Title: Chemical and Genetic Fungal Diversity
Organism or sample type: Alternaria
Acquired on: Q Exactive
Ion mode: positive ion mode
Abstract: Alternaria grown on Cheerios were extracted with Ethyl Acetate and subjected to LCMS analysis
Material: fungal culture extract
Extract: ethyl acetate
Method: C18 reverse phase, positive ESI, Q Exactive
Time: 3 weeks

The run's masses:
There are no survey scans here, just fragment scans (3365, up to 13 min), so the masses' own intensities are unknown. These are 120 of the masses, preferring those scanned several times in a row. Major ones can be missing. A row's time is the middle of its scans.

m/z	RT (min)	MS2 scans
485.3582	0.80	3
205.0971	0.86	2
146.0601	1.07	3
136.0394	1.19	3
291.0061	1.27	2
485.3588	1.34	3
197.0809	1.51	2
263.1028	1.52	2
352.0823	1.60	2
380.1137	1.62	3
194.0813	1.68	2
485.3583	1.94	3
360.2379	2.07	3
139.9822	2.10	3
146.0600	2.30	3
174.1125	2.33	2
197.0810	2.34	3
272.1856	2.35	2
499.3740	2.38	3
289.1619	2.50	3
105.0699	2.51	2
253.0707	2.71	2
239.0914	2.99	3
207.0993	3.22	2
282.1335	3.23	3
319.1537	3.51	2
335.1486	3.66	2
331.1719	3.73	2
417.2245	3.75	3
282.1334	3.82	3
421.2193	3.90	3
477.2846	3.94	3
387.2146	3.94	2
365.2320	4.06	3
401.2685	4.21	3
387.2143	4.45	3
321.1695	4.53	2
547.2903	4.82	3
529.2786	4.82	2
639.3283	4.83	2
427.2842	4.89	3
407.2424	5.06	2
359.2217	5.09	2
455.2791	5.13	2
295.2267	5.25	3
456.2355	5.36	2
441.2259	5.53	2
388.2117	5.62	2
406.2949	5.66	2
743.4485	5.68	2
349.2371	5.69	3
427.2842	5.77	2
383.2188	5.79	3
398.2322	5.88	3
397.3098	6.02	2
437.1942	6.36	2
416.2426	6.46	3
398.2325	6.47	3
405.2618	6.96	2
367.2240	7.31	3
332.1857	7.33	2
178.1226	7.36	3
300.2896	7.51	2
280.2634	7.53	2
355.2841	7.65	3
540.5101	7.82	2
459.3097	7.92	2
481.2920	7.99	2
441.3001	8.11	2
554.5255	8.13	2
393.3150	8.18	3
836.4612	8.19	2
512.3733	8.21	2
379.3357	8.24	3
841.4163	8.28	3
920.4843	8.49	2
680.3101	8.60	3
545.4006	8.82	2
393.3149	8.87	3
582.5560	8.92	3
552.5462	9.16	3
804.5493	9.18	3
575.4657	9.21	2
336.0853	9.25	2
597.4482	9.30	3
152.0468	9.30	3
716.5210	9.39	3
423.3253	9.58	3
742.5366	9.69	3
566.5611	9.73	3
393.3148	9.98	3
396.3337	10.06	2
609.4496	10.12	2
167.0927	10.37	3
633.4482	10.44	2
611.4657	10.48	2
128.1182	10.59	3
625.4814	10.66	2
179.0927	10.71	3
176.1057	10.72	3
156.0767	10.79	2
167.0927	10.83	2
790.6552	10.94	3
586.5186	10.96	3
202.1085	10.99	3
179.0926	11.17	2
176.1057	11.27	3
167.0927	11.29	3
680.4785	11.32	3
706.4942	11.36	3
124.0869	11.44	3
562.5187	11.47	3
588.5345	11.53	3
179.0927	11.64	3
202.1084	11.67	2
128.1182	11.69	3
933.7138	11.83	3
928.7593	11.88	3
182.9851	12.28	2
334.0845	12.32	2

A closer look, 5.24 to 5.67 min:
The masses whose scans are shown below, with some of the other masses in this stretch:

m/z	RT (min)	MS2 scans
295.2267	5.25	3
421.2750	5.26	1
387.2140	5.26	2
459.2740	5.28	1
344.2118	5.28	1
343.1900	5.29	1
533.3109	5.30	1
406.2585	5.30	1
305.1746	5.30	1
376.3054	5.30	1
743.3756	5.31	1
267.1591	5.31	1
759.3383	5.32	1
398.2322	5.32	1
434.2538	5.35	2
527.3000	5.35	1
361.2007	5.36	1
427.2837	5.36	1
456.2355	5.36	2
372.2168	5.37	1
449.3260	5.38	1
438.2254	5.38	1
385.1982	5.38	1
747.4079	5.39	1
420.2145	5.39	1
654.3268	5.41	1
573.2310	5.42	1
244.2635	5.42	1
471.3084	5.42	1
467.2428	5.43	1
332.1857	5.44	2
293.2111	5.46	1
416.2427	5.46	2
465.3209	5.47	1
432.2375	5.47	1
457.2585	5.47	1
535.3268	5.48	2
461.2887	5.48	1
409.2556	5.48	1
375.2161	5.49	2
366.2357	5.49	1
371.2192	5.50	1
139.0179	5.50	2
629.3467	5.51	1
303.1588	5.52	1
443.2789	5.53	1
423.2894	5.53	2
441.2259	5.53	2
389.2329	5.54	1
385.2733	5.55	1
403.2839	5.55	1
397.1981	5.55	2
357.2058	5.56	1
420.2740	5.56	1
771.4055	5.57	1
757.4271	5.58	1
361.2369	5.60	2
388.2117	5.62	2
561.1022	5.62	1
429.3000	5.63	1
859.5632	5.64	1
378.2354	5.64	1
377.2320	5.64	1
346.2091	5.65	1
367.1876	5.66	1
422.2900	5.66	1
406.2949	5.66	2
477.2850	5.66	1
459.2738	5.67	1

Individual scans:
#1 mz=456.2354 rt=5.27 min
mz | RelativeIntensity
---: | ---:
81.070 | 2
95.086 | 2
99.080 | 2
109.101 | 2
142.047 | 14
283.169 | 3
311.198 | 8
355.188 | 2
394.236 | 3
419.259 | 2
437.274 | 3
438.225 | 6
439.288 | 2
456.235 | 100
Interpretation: Ion C24H35NNaO6+, likely [M+Na]+ of C24H35NO6; structure open.
Fragment ions:
456.235 = C24H35NNaO6+ precursor
438.225 = C24H33NNaO5+ (H2O lost)
394.236 = C23H33NNaO3+ (CH2O3 lost)
355.188 = C20H28NaO4+ (C4H7NO2 lost)
311.198 = C19H28NaO2+ (C5H7NO4 lost)
283.169 = C19H23O2+ (C5H12NNaO4 lost)
142.047 = C4H9NNaO3+
109.101 = C8H13+
99.080 = C6H11O+
95.086 = C7H11+
81.070 = C6H9+

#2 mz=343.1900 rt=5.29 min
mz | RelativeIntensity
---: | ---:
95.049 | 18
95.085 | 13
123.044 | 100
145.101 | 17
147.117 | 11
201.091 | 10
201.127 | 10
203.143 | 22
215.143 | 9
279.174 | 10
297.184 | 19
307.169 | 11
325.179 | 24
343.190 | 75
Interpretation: Composition C21H27O4+; not identified further.
Fragment ions:
343.190 = C21H27O4+ precursor
325.179 = C21H25O3+ (H2O lost)
307.169 = C21H23O2+ (2 H2O lost)
297.184 = C20H25O2+ (CH2O2 lost)
279.174 = C20H23O+ (CH2O2 + H2O lost)
215.143 = C15H19O+ (C6H8O3 lost)
203.143 = C14H19O+ (C7H8O3 lost)
201.127 = C14H17O+ (C7H10O3 lost)
201.091 = C13H13O2+ (C8H14O2 lost)
147.117 = C11H15+ (C10H12O4 lost)
145.101 = C11H13+ (C10H14O4 lost)
123.044 = C7H7O2+
95.085 = C7H11+
95.049 = C6H7O+

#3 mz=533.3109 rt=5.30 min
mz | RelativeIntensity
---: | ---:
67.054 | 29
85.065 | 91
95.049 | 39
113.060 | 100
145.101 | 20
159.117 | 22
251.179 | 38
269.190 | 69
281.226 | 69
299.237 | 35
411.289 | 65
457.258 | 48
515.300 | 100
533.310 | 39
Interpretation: Composition C30H45O8+; not identified further.
Fragment ions:
533.310 = C30H45O8+ precursor
515.300 = C30H43O7+ (H2O lost)
457.258 = C27H37O6+ (C3H8O2 lost)
411.289 = C27H39O3+ (C3H6O5 lost)
299.237 = C21H31O+
281.226 = C21H29+
269.190 = C19H25O+
251.179 = C19H23+
159.117 = C12H15+
145.101 = C11H13+
113.060 = C6H9O2+
95.049 = C6H7O+
85.065 = C5H9O+
67.054 = C5H7+

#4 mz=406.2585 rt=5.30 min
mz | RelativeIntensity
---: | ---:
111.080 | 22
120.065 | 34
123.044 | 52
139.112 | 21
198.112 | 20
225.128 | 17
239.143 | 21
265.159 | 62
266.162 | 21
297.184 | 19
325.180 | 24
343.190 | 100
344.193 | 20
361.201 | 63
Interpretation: Composition C23H36NO5+; not identified further. Class: Prenol lipids.
Fragment ions:
361.201 = C21H29O5+ (C2H7N lost)
343.190 = C21H27O4+
325.180 = C21H25O3+
297.184 = C20H25O2+
198.112 = C10H16NO3+
139.112 = C9H15O+
123.044 = C7H7O2+
111.080 = C7H11O+

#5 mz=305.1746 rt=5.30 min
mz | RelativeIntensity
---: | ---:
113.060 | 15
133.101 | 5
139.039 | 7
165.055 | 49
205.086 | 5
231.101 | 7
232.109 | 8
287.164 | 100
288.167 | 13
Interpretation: Composition C18H25O4+; not identified further.
Fragment ions:
287.164 = C18H23O3+ (H2O lost)
231.101 = C14H15O3+ (C4H10O lost)
205.086 = C12H13O3+ (C6H12O lost)
165.055 = C9H9O3+ (C9H16O lost)
139.039 = C7H7O3+ (C11H18O lost)
133.101 = C10H13+ (C8H12O4 lost)
113.060 = C6H9O2+ (C12H16O2 lost)

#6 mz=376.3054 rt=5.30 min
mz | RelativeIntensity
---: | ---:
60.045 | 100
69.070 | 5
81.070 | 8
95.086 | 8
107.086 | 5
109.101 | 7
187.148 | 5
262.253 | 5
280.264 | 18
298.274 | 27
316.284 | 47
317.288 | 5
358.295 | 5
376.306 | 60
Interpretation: Composition C20H42NO5+; not identified further.
Fragment ions:
376.306 = C20H42NO5+ precursor
358.295 = C20H40NO4+ (H2O lost)
316.284 = C18H38NO3+ (C2H4O2 lost)
298.274 = C18H36NO2+ (C2H6O3 lost)
280.264 = C18H34NO+
262.253 = C18H32N+
187.148 = C14H19+
109.101 = C8H13+
107.086 = C8H11+
95.086 = C7H11+
81.070 = C6H9+
69.070 = C5H9+
60.045 = C2H6NO+

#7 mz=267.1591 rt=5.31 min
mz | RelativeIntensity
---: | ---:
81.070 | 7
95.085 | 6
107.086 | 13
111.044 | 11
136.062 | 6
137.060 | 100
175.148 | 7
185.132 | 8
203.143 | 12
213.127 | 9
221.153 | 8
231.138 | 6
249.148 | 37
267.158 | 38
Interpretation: Composition C15H23O4+; not identified further.
Fragment ions:
267.158 = C15H23O4+ precursor
249.148 = C15H21O3+ (H2O lost)
231.138 = C15H19O2+ (2 H2O lost)
221.153 = C14H21O2+ (CH2O2 lost)
213.127 = C15H17O+ (3 H2O lost)
203.143 = C14H19O+ (CH2O2 + H2O lost)
185.132 = C14H17+
175.148 = C13H19+ (C2H4O4 lost)
137.060 = C8H9O2+ (C7H14O2 lost)
111.044 = C6H7O2+ (C9H16O2 lost)
107.086 = C8H11+ (C7H12O4 lost)
95.085 = C7H11+ (C8H12O4 lost)
81.070 = C6H9+ (C9H14O4 lost)

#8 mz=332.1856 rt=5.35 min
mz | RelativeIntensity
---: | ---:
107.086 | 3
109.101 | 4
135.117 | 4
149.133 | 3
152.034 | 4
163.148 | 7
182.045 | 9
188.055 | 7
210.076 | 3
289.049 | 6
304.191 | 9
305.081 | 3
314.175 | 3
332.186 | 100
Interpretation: Composition C19H26NO4+; not identified further.
Fragment ions:
332.186 = C19H26NO4+ precursor
314.175 = C19H24NO3+ (H2O lost)
304.191 = C18H26NO3+ (CO lost)
210.076 = C10H12NO4+ (C9H14 lost)
182.045 = C8H8NO4+ (C11H18 lost)
163.148 = C12H19+ (C7H7NO4 lost)
152.034 = C7H6NO3+ (C12H20O lost)
149.133 = C11H17+ (C8H9NO4 lost)
135.117 = C10H15+ (C9H11NO4 lost)
109.101 = C8H13+
107.086 = C8H11+

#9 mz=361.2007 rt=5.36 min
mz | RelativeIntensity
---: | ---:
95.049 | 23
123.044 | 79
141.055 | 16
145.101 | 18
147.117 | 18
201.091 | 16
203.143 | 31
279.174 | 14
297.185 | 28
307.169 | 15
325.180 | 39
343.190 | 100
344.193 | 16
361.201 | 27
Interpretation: Composition C21H29O5+; not identified further.
Fragment ions:
361.201 = C21H29O5+ precursor
343.190 = C21H27O4+ (H2O lost)
325.180 = C21H25O3+ (2 H2O lost)
307.169 = C21H23O2+ (3 H2O lost)
297.185 = C20H25O2+ (CH2O2 + H2O lost)
279.174 = C20H23O+
203.143 = C14H19O+ (C7H10O4 lost)
201.091 = C13H13O2+ (C8H16O3 lost)
147.117 = C11H15+
145.101 = C11H13+
141.055 = C7H9O3+
123.044 = C7H7O2+
95.049 = C6H7O+

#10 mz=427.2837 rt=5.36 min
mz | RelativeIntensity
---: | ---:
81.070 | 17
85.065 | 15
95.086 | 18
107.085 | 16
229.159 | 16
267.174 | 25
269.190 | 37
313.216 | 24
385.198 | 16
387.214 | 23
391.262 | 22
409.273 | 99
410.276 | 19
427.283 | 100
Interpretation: Composition C27H39O4+; not identified further.
Fragment ions:
427.283 = C27H39O4+ precursor
409.273 = C27H37O3+ (H2O lost)
391.262 = C27H35O2+ (2 H2O lost)
313.216 = C21H29O2+ (C6H10O2 lost)
269.190 = C19H25O+ (C8H14O3 lost)
267.174 = C19H23O+ (C8H16O3 lost)
229.159 = C16H21O+ (C11H18O3 lost)
107.085 = C8H11+
95.086 = C7H11+
85.065 = C5H9O+
81.070 = C6H9+

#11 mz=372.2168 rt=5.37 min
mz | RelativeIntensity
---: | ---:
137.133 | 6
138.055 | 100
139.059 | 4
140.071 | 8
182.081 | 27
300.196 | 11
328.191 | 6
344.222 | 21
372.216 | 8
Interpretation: Composition C22H30NO4+; not identified further.
Fragment ions:
372.216 = C22H30NO4+ precursor
344.222 = C21H30NO3+ (CO lost)
328.191 = C20H26NO3+ (C2H4O lost)
300.196 = C19H26NO2+ (C3H4O2 lost)
182.081 = C9H12NO3+ (C13H18O lost)
140.071 = C7H10NO2+
138.055 = C7H8NO2+
137.133 = C10H17+

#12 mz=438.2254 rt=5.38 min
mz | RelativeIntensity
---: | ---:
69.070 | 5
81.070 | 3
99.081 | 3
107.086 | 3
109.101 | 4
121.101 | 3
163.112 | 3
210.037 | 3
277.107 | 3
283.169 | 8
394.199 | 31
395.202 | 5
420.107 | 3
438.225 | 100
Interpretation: Ion C24H33NNaO5+, likely [M+Na]+ of C24H33NO5; structure open.
Fragment ions:
438.225 = C24H33NNaO5+ precursor
394.199 = C22H29NNaO4+ (C2H4O lost)
283.169 = C19H23O2+ (C5H10NNaO3 lost)
277.107 = C15H17O5+ (C9H16NNa lost)
210.037 = C7H9NNaO5+
163.112 = C11H15O+
121.101 = C9H13+
109.101 = C8H13+
107.086 = C8H11+
99.081 = C6H11O+
81.070 = C6H9+
69.070 = C5H9+

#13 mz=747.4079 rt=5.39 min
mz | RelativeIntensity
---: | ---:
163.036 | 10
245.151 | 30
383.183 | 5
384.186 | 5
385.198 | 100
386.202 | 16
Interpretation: Composition C42H60NaO10+; not identified further.
Fragment ions:
385.198 = C21H30NaO5+
383.183 = C21H28NaO5+
245.151 = C14H22NaO2+
163.036 = C7H8NaO3+

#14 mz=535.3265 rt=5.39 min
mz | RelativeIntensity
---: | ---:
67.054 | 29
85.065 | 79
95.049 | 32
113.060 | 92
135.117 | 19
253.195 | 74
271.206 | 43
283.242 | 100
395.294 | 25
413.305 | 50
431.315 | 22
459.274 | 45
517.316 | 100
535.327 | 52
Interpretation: Composition C30H47O8+; not identified further.
Fragment ions:
535.327 = C30H47O8+ precursor
517.316 = C30H45O7+ (H2O lost)
459.274 = C27H39O6+ (C3H8O2 lost)
431.315 = C27H43O4+ (C3H4O4 lost)
413.305 = C27H41O3+ (C3H6O5 lost)
395.294 = C27H39O2+ (C3H8O6 lost)
283.242 = C21H31+
271.206 = C19H27O+
253.195 = C19H25+
135.117 = C10H15+
113.060 = C6H9O2+
95.049 = C6H7O+
85.065 = C5H9O+
67.054 = C5H7+

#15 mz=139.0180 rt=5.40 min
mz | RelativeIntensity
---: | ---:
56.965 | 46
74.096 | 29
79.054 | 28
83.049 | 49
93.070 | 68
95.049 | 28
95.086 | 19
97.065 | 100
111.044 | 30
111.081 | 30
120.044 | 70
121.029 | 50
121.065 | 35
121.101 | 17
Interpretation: Likely calcium adduct ion: CaC4H7N2O+. A better scan would help confirm this.

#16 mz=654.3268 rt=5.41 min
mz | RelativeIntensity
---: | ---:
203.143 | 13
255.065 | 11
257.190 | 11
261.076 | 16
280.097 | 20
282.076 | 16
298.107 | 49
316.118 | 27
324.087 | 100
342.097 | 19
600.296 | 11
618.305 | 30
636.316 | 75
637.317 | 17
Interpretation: Ion C36H48NO10+, likely [M+H]+ of C36H47NO10; structure open.
Fragment ions:
636.316 = C36H46NO9+ (H2O lost)
618.305 = C36H44NO8+ (2 H2O lost)
600.296 = C36H42NO7+ (3 H2O lost)
342.097 = C18H16NO6+
324.087 = C18H14NO5+
316.118 = C17H18NO5+
298.107 = C17H16NO4+
282.076 = C16H12NO4+
280.097 = C17H14NO3+
261.076 = C14H13O5+
257.190 = C18H25O+
255.065 = C15H11O4+
203.143 = C14H19O+

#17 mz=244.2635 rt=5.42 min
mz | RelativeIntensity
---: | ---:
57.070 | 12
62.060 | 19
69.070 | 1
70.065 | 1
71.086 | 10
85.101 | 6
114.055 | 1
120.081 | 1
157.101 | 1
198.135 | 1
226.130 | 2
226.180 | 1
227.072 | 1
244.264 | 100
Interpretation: Ion C15H34NO+, likely [M+H]+ of C15H33NO; structure open.
Fragment ions:
244.264 = C15H34NO+ precursor
85.101 = C6H13+ (C9H21NO lost)
71.086 = C5H11+ (C10H23NO lost)
70.065 = C4H8N+
69.070 = C5H9+
62.060 = C2H8NO+ (C13H26 lost)
57.070 = C4H9+ (C11H25NO lost)
Structure candidates for C15H33NO [M+H]+, most likely first:
2-(tridecan-2-ylamino)ethanol, CCCCCCCCCCCC(C)NCCO: 15%
not listed: 85%

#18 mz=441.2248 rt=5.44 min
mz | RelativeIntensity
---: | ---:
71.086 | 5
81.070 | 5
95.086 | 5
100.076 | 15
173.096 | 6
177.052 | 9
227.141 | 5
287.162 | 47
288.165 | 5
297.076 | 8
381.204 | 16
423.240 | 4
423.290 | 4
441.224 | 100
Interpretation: Ion C24H34NaO6+, likely [M+Na]+ of C24H34O6; structure open.
Fragment ions:
441.224 = C24H34NaO6+ precursor
381.204 = C22H30NaO4+ (C2H4O2 lost)
287.162 = C16H24NaO3+ (C8H10O3 lost)
227.141 = C14H20NaO+
177.052 = C8H10NaO3+
173.096 = C12H13O+
95.086 = C7H11+
81.070 = C6H9+
71.086 = C5H11+

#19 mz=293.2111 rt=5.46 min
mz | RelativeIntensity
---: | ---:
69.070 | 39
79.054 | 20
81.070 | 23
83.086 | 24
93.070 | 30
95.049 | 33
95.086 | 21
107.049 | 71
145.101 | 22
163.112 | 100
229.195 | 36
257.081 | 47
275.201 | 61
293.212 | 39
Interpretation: Composition C18H29O3+; not identified further.
Fragment ions:
293.212 = C18H29O3+ precursor
275.201 = C18H27O2+ (H2O lost)
229.195 = C17H25+ (CH2O2 + H2O lost)
163.112 = C11H15O+ (C7H14O2 lost)
145.101 = C11H13+ (C7H16O3 lost)
107.049 = C7H7O+ (C11H22O2 lost)
95.086 = C7H11+ (C11H18O3 lost)
95.049 = C6H7O+ (C12H22O2 lost)
93.070 = C7H9+
83.086 = C6H11+
81.070 = C6H9+
79.054 = C6H7+
69.070 = C5H9+

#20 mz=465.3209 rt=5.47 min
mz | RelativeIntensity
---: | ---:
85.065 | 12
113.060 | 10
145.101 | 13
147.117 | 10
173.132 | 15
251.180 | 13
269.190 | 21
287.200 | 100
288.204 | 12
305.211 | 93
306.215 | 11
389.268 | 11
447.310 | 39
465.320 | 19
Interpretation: Composition C27H45O6+; not identified further.
Fragment ions:
465.320 = C27H45O6+ precursor
447.310 = C27H43O5+ (H2O lost)
389.268 = C24H37O4+ (C3H8O2 lost)
305.211 = C19H29O3+ (C8H16O3 lost)
287.200 = C19H27O2+ (C8H18O4 lost)
251.180 = C19H23+
173.132 = C13H17+
147.117 = C11H15+
145.101 = C11H13+
113.060 = C6H9O2+
85.065 = C5H9O+

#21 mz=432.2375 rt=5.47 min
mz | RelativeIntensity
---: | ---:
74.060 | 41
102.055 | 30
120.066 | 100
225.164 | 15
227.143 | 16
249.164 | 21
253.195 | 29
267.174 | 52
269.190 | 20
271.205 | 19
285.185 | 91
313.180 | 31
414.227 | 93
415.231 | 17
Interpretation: Composition C24H34NO6+; not identified further.
Fragment ions:
414.227 = C24H32NO5+ (H2O lost)
313.180 = C20H25O3+ (C4H9NO3 lost)
285.185 = C19H25O2+ (C5H9NO4 lost)
271.205 = C19H27O+ (C5H7NO5 lost)
269.190 = C19H25O+ (C5H9NO5 lost)
267.174 = C19H23O+ (C5H11NO5 lost)
253.195 = C19H25+ (C5H9NO6 lost)
249.164 = C19H21+ (C5H13NO6 lost)
227.143 = C16H19O+
225.164 = C17H21+
120.066 = C4H10NO3+
102.055 = C4H8NO2+
74.060 = C3H8NO+

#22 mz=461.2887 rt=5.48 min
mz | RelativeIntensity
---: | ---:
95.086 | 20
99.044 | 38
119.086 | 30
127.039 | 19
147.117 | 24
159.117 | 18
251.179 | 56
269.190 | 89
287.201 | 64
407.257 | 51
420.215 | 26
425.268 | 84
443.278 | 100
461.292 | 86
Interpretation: Composition C27H41O6+; not identified further.
Fragment ions:
461.292 = C27H41O6+ precursor
443.278 = C27H39O5+ (H2O lost)
425.268 = C27H37O4+ (2 H2O lost)
407.257 = C27H35O3+ (3 H2O lost)
287.201 = C19H27O2+ (C8H14O4 lost)
269.190 = C19H25O+ (C8H16O5 lost)
251.179 = C19H23+
159.117 = C12H15+
147.117 = C11H15+
127.039 = C6H7O3+
119.086 = C9H11+
99.044 = C5H7O2+
95.086 = C7H11+

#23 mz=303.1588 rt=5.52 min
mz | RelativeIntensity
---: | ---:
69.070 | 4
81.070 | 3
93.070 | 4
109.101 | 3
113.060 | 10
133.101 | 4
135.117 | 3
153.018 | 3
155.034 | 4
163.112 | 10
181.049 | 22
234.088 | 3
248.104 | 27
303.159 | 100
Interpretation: Composition C18H23O4+; not identified further.
Fragment ions:
303.159 = C18H23O4+ precursor
248.104 = C14H16O4+•
234.088 = C13H14O4+•
181.049 = C9H9O4+ (C9H14 lost)
163.112 = C11H15O+ (C7H8O3 lost)
155.034 = C7H7O4+ (C11H16 lost)
153.018 = C7H5O4+ (C11H18 lost)
135.117 = C10H15+ (C8H8O4 lost)
133.101 = C10H13+ (C8H10O4 lost)
113.060 = C6H9O2+ (C12H14O2 lost)
109.101 = C8H13+ (C10H10O4 lost)
93.070 = C7H9+
81.070 = C6H9+
69.070 = C5H9+

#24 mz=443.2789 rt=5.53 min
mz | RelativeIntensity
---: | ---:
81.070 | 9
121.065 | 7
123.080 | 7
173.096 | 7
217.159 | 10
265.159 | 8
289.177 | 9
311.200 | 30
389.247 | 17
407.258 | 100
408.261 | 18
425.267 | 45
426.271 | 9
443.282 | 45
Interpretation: Composition C27H39O5+; not identified further.
Fragment ions:
443.282 = C27H39O5+ precursor
425.267 = C27H37O4+ (H2O lost)
407.258 = C27H35O3+ (2 H2O lost)
389.247 = C27H33O2+ (3 H2O lost)
311.200 = C21H27O2+ (C6H12O3 lost)
265.159 = C19H21O+ (C8H18O4 lost)
217.159 = C15H21O+
173.096 = C12H13O+
123.080 = C8H11O+
121.065 = C8H9O+
81.070 = C6H9+

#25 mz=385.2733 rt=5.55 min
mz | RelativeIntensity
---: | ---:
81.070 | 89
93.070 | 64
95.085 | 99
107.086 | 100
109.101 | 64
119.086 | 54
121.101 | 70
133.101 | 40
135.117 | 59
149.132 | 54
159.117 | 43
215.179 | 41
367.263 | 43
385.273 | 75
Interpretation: Composition C25H37O3+; not identified further.
Fragment ions:
385.273 = C25H37O3+ precursor
367.263 = C25H35O2+ (H2O lost)
215.179 = C16H23+ (C9H14O3 lost)
159.117 = C12H15+
149.132 = C11H17+
135.117 = C10H15+
133.101 = C10H13+
121.101 = C9H13+
119.086 = C9H11+
109.101 = C8H13+
107.086 = C8H11+
95.085 = C7H11+
93.070 = C7H9+
81.070 = C6H9+

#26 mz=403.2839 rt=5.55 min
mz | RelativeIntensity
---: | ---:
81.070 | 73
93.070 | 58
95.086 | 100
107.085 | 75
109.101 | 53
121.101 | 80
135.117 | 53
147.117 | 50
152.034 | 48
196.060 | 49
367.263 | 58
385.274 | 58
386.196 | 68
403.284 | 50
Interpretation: Composition C25H39O4+; not identified further.
Fragment ions:
403.284 = C25H39O4+ precursor
385.274 = C25H37O3+ (H2O lost)
367.263 = C25H35O2+ (2 H2O lost)
147.117 = C11H15+
135.117 = C10H15+
121.101 = C9H13+
109.101 = C8H13+
107.085 = C8H11+
95.086 = C7H11+
93.070 = C7H9+
81.070 = C6H9+
Structure candidates for C25H38O4 [M+H]+, most likely first:
terpestacin, CC1=CCC2(C)C(=O)C(O)=C(C(C)CO)C2CC=C(C)C(O)CCC(C)=CCC1: 50%
not listed: 50%

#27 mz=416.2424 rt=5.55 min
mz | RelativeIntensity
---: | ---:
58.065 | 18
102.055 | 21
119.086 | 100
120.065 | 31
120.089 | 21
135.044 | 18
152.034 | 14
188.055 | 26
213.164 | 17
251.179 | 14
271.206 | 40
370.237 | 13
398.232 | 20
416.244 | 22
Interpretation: Comes out with scan 12, and together they fit one molecule, C24H33NO5, as [M+Na]+ there and [M+H]+ here. So this ion is probably C24H34NO5+.
Fragment ions:
416.244 = C24H34NO5+ precursor
398.232 = C24H32NO4+ (H2O lost)
370.237 = C23H32NO3+ (CH2O2 lost)
271.206 = C19H27O+ (C5H7NO4 lost)
251.179 = C19H23+ (C5H11NO5 lost)
213.164 = C16H21+
188.055 = C7H10NO5+
152.034 = C7H6NO3+
135.044 = C8H7O2+
120.065 = C4H10NO3+
119.086 = C9H11+
102.055 = C4H8NO2+
58.065 = C3H8N+

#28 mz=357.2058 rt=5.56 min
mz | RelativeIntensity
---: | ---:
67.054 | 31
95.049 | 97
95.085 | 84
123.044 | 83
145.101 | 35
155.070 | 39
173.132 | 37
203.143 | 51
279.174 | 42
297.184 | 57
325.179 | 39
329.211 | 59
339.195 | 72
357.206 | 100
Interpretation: Composition C22H29O4+; not identified further. Class: Prenol lipids.
Fragment ions:
357.206 = C22H29O4+ precursor
339.195 = C22H27O3+ (H2O lost)
329.211 = C21H29O3+ (CO lost)
325.179 = C21H25O3+ (CH4O lost)
297.184 = C20H25O2+ (C2H4O2 lost)
279.174 = C20H23O+ (C2H6O3 lost)
203.143 = C14H19O+ (C8H10O3 lost)
173.132 = C13H17+ (C9H12O4 lost)
155.070 = C8H11O3+
145.101 = C11H13+
123.044 = C7H7O2+
95.085 = C7H11+
95.049 = C6H7O+
67.054 = C5H7+

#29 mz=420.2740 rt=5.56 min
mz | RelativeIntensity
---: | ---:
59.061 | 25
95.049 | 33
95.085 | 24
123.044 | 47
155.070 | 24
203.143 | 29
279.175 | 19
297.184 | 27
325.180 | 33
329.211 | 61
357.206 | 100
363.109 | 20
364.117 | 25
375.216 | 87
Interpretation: Ion C24H38NO5+, likely [M+NH4]+ of C24H34O5; structure open.
Fragment ions:
375.216 = C22H31O5+ (C2H7N lost)
357.206 = C22H29O4+
329.211 = C21H29O3+ (C3H9NO2 lost)
325.180 = C21H25O3+
203.143 = C14H19O+
155.070 = C8H11O3+
123.044 = C7H7O2+
95.085 = C7H11+
95.049 = C6H7O+

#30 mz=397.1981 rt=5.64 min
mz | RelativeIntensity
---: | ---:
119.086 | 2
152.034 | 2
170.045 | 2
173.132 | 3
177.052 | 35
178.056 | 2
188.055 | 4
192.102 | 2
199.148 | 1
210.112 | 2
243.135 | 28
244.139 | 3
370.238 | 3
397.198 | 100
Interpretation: Ion C22H30NaO5+, likely [M+Na]+ of C22H30O5; structure open.
Fragment ions:
397.198 = C22H30NaO5+ precursor
243.135 = C14H20NaO2+ (C8H10O3 lost)
199.148 = C15H19+ (C7H11NaO5 lost)
177.052 = C8H10NaO3+
173.132 = C13H17+
119.086 = C9H11+

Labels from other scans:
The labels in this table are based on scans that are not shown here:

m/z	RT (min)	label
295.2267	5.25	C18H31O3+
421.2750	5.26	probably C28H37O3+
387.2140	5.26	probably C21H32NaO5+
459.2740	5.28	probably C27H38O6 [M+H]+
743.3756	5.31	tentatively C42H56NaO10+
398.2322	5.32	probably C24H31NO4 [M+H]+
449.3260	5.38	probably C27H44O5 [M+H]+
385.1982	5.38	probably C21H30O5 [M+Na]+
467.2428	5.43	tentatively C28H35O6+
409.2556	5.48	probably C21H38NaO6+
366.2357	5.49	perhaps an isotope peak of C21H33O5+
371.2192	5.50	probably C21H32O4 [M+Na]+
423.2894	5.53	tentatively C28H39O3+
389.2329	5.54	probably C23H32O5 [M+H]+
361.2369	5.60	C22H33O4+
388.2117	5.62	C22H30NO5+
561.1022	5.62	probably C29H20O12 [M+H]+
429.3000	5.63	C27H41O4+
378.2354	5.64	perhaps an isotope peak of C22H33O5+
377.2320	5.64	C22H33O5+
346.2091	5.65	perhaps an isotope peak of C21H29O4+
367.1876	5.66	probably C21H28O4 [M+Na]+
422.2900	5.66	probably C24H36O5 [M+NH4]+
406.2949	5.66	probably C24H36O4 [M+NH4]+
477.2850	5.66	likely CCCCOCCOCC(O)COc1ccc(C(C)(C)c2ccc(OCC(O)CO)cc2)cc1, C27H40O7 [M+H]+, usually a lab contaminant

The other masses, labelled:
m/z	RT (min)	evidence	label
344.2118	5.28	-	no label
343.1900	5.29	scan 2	C21H27O4+
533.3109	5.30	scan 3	C30H45O8+
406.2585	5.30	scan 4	C23H36NO5+
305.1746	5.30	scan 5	C18H25O4+
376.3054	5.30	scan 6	C20H42NO5+
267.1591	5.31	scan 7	C15H23O4+
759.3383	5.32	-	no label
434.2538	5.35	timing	probably [M+H]+ of the molecule that gives 456.2355 (C24H35NO6)
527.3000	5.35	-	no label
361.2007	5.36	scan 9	C21H29O5+
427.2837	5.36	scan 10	C27H39O4+
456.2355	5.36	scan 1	probably C24H35NO6 [M+Na]+
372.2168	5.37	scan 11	C22H30NO4+
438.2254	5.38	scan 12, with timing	probably [M+Na]+ of the molecule that gives 416.2427 (C24H33NO5)
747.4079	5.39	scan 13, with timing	probably [2M+Na]+ of the molecule that gives 385.1982 (C21H30O5)
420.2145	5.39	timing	probably [M+Na]+ of the molecule that gives 398.2322 (C24H31NO4)
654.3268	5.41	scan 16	probably C36H47NO10 [M+H]+
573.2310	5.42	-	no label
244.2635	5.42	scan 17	probably C15H33NO [M+H]+
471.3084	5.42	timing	probably [M+Na]+ of the molecule that gives 449.3260 (C27H44O5)
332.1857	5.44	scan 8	C19H26NO4+
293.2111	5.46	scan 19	C18H29O3+
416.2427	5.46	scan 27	probably C24H33NO5 [M+H]+
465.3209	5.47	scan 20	C27H45O6+
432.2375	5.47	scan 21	C24H34NO6+
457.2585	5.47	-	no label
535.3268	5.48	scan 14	C30H47O8+
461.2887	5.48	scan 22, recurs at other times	C27H41O6+ (perhaps background, or a peak's tail)
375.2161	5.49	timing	probably [M+H]+ of the molecule that gives 397.1981 (C22H30O5)
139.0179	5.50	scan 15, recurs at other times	probably a calcium adduct ion (perhaps background, or a peak's tail)
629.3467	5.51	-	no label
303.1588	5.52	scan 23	C18H23O4+
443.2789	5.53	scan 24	C27H39O5+
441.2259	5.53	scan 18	probably C24H34O6 [M+Na]+
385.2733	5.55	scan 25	C25H37O3+
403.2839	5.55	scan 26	C25H39O4+
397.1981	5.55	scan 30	probably C22H30O5 [M+Na]+
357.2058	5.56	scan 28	C22H29O4+
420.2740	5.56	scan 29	probably C24H34O5 [M+NH4]+
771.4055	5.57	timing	probably [2M+Na]+ of the molecule that gives 397.1981 (C22H30O5)
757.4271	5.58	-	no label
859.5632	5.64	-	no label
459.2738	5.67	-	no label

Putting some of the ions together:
- At 5.32 min, 2 masses probably come from one molecule, C24H31NO4: 398.2322 [M+H]+ and 420.2145 [M+Na]+.
- At 5.36 min, 2 masses probably come from one molecule, C24H35NO6: 456.2355 [M+Na]+ and 434.2538 [M+H]+.
- At 5.38 min, 2 masses probably come from one molecule, C27H44O5: 449.3260 [M+H]+ and 471.3084 [M+Na]+.
- At 5.38 min, 2 masses probably come from one molecule, C21H30O5: 385.1982 [M+Na]+ and 747.4079 [2M+Na]+.
- At 5.46 min, 2 masses probably come from one molecule, C24H33NO5: 416.2427 [M+H]+ and 438.2254 [M+Na]+.
- At 5.55 min, 3 masses probably come from one molecule, C22H30O5: 397.1981 [M+Na]+, 375.2161 [M+H]+ and 771.4055 [2M+Na]+.